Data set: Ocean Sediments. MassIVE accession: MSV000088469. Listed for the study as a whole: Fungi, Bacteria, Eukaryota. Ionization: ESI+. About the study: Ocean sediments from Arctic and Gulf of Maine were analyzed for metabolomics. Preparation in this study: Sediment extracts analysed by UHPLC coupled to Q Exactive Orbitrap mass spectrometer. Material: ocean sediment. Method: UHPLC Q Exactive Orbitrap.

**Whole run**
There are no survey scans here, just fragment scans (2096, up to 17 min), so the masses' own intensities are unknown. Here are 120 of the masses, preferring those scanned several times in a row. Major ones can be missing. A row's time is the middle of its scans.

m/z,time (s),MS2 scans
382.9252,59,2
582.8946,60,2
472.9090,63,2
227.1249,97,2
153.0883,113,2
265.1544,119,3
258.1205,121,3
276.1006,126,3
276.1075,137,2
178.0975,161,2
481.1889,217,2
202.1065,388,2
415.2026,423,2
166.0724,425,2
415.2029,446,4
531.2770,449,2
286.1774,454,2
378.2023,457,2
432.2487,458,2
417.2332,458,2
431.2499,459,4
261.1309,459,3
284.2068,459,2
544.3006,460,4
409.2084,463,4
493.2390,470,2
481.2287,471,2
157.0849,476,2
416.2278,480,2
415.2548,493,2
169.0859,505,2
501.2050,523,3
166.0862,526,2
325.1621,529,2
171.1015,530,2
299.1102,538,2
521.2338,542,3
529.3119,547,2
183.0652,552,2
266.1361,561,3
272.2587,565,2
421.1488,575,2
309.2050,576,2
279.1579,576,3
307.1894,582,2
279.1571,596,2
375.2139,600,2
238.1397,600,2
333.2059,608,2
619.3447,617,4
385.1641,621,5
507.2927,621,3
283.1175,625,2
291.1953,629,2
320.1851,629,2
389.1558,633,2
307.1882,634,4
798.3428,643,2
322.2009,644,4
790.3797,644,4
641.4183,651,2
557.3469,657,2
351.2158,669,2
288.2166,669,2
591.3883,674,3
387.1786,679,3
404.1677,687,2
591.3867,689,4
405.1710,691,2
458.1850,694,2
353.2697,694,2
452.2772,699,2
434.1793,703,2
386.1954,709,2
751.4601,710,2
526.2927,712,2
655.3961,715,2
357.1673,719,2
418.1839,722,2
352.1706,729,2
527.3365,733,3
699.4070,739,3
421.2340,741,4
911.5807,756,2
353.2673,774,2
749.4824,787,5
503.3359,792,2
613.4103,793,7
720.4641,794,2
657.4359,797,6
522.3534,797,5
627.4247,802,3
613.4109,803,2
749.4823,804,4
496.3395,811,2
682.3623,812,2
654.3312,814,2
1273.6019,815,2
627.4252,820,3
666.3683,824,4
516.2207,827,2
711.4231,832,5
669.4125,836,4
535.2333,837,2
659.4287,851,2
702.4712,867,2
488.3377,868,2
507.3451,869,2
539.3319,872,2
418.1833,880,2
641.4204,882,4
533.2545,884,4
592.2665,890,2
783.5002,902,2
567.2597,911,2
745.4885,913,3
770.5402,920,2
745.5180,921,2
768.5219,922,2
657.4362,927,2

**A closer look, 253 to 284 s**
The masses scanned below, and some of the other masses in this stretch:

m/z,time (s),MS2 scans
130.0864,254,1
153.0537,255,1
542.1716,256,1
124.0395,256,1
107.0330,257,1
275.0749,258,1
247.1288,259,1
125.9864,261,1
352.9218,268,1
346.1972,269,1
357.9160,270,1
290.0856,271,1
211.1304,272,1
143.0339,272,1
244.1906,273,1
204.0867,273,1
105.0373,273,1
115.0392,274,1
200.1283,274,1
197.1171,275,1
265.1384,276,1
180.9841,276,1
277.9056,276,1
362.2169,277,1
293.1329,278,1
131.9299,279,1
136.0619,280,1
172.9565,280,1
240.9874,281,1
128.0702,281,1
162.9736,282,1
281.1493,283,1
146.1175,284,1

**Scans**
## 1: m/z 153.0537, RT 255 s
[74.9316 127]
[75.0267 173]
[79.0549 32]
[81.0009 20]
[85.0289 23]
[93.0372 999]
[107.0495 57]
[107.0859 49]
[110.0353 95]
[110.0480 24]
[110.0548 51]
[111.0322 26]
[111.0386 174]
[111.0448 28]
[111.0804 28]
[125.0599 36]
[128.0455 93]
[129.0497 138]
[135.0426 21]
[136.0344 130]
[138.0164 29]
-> By mass alone: 110.0353 C4H4N3O+, 107.0495 C7H7O+.

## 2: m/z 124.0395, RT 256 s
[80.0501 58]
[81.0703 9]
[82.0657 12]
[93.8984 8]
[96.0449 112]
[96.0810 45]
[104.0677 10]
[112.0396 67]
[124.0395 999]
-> Likely formula C6H5NO2 ([M+H]+, ion C6H6NO2+).

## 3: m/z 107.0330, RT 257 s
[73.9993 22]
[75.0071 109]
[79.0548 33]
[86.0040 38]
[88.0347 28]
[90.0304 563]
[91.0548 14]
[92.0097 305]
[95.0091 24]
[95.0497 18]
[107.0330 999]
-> Mass differences fit CH4O to 75.0071.

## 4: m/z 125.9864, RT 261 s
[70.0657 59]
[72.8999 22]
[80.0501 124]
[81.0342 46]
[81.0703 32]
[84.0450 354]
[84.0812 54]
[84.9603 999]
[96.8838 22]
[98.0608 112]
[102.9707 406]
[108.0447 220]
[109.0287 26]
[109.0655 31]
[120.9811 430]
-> Reads as calcium adduct ion (CaC3H4NO2+).

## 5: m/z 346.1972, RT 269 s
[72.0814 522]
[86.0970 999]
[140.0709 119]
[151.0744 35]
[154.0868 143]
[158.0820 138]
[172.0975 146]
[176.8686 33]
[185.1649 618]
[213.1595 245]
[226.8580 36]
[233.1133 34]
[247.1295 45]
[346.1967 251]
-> Likely formula C15H27N3O6 ([M+H]+, ion C15H28N3O6+). Class: Polypeptides.

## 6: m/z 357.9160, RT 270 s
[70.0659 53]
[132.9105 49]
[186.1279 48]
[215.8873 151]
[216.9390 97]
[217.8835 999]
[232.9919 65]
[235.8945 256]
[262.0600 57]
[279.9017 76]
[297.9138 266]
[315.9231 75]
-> Reads as inorganic or metal-containing ion.

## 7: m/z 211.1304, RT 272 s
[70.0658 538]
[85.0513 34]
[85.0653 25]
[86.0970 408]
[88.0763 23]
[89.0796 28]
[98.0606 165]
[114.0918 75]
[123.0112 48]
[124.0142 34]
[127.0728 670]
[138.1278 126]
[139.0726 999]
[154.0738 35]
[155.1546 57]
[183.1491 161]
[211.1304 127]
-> By mass alone: 138.1278 C9H16N+, 86.0970 C5H12N+. Commonly read as 86.0970 (leucine or isoleucine immonium), though other structures fit.

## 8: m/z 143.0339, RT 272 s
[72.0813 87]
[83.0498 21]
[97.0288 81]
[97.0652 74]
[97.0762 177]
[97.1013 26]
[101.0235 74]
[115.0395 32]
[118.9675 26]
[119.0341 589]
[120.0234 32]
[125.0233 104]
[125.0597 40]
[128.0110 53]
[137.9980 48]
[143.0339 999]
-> Ion formula C6H7O4+; adduct and structure open.

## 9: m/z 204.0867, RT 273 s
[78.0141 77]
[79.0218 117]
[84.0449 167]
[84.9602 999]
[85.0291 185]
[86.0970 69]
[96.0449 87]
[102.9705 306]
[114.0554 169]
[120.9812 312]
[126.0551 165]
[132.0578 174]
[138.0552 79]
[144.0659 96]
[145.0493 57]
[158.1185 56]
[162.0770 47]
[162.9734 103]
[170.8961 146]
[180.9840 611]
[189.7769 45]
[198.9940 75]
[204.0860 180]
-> Ion formula C8H14NO5+; adduct and structure open. Much of the strong signal is not assigned to this ion.

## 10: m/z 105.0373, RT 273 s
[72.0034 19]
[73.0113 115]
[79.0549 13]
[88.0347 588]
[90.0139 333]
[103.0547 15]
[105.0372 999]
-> Likely formula C4H8OS ([M+H]+, ion C4H9OS+).

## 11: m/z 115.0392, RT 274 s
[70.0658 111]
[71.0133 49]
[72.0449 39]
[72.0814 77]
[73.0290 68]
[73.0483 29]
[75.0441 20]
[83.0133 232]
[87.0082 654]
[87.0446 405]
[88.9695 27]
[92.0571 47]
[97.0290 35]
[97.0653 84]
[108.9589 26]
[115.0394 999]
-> Mass differences fit CO to 87.0446, C2H4 to 87.0082, CH4O to 83.0133, C2H2O to 73.0290. By mass alone: 87.0446 C4H7O2+, 87.0082 C3H3O3+, 83.0133 C4H3O2+, 73.0290 C3H5O2+, 71.0133 C3H3O2+.

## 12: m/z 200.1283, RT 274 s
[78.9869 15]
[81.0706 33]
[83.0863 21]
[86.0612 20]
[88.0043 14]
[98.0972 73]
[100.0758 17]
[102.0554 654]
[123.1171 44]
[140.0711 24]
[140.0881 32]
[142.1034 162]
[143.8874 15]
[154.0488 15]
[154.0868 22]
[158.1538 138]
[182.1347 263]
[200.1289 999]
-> Best ion formula, uncertain: C10H18NO3+.

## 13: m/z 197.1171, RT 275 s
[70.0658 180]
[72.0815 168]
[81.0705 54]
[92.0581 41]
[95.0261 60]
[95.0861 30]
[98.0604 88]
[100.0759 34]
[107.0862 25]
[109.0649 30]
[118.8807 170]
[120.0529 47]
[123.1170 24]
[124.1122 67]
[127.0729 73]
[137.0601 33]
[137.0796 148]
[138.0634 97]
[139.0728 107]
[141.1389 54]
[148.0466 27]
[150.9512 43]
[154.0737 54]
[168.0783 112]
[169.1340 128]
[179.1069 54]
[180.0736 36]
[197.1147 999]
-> Mass differences fit H2O to 179.1069, C2H2O3 to 123.1170. By mass alone: 137.0601 C8H9O2+, 124.1122 C8H14N+, 109.0649 C7H9O+, 95.0861 C7H11+, 81.0705 C6H9+.

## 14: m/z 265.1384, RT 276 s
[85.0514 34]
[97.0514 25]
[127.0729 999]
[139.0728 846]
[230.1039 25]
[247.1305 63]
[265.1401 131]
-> [M+H]+ of C7H12N12; a weak lead is Nc1nc(N)nc(NCNc2nc(N)nc(N)n2)n1 or something close to it.
Structure candidates for C7H12N12 [M+H]+, most likely first:
Nc1nc(N)nc(NCNc2nc(N)nc(N)n2)n1 42%
something else 58%

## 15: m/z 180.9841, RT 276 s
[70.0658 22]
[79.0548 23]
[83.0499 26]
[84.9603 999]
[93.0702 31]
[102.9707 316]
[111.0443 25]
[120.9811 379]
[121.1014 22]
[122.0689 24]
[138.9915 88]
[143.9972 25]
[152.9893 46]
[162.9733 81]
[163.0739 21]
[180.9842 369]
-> Reads as calcium adduct ion (CaC3H9O4S+).

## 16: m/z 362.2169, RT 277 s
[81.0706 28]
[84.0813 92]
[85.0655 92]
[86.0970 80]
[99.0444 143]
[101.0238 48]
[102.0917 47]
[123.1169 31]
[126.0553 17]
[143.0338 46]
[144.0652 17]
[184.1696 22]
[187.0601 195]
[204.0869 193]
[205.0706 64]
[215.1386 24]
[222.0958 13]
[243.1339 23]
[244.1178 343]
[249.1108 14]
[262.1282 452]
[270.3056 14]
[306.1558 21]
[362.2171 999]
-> Likely formula C17H31NO7 ([M+H]+, ion C17H32NO7+).

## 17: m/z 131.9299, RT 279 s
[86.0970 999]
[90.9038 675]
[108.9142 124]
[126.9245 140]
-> Reads as inorganic or metal-containing ion.

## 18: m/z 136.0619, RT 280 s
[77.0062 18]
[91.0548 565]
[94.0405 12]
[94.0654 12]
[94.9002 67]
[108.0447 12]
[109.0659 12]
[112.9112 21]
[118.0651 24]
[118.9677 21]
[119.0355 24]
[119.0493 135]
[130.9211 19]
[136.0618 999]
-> Ion formula C5H6N5+; adduct and structure open.

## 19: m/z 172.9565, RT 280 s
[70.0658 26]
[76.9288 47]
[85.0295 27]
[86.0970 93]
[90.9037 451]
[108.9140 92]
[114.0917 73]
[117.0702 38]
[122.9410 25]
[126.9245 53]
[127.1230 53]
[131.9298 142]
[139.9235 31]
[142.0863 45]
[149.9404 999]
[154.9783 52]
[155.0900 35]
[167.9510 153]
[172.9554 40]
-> Reads as inorganic or metal-containing ion.

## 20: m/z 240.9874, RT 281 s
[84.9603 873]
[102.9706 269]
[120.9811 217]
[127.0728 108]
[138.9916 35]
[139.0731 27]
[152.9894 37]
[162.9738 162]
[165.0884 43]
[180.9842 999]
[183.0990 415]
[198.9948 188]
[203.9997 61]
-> Reads as inorganic or metal-containing ion.

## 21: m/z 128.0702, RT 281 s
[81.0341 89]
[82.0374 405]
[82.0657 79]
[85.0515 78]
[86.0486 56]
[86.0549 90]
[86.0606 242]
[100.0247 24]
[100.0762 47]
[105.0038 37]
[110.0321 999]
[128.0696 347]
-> Best ion formula, uncertain: C6H10NO2+. Possibly formed in the source.

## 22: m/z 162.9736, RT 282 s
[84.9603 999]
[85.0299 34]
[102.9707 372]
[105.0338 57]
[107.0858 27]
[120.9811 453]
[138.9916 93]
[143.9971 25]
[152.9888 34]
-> Reads as calcium adduct ion (CaC3H7O3S+).

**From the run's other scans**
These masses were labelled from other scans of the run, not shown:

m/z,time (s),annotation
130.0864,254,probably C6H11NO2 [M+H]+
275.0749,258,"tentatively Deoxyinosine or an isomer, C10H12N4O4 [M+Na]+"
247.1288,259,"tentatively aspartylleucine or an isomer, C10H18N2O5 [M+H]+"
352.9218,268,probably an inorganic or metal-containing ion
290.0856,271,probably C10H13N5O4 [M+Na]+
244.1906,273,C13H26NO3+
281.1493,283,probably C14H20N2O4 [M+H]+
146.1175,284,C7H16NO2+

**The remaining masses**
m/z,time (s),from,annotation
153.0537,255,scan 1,not assigned
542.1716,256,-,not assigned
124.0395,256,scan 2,probably C6H5NO2 [M+H]+
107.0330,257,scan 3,not assigned
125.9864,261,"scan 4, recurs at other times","probably a calcium adduct ion (perhaps background, or a peak's tail)"
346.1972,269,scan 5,probably C15H27N3O6 [M+H]+
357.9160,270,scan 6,probably an inorganic or metal-containing ion
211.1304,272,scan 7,not assigned
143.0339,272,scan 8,probably C6H7O4+
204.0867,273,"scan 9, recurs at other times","probably C8H14NO5+ (the spectrum may be mixed) (perhaps background, or a peak's tail)"
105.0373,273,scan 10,probably C4H8OS [M+H]+
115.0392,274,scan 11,not assigned
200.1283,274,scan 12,tentatively C10H18NO3+
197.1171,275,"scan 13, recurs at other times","not assigned (perhaps background, or a peak's tail)"
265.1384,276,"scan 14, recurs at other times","tentatively Nc1nc(N)nc(NCNc2nc(N)nc(N)n2)n1 or an isomer, C7H12N12 [M+H]+, usually a lab contaminant (perhaps background, or a peak's tail)"
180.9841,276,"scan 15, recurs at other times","probably a calcium adduct ion (perhaps background, or a peak's tail)"
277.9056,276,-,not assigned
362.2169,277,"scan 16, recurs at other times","probably C17H31NO7 [M+H]+ (perhaps background, or a peak's tail)"
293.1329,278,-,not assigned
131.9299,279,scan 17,probably an inorganic or metal-containing ion
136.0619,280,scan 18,probably C5H6N5+
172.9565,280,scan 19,probably an inorganic or metal-containing ion
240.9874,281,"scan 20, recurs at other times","probably an inorganic or metal-containing ion (perhaps background, or a peak's tail)"
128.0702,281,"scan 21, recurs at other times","tentatively C6H10NO2+ (perhaps background, or a peak's tail)"
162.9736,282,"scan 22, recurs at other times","probably a calcium adduct ion (perhaps background, or a peak's tail)"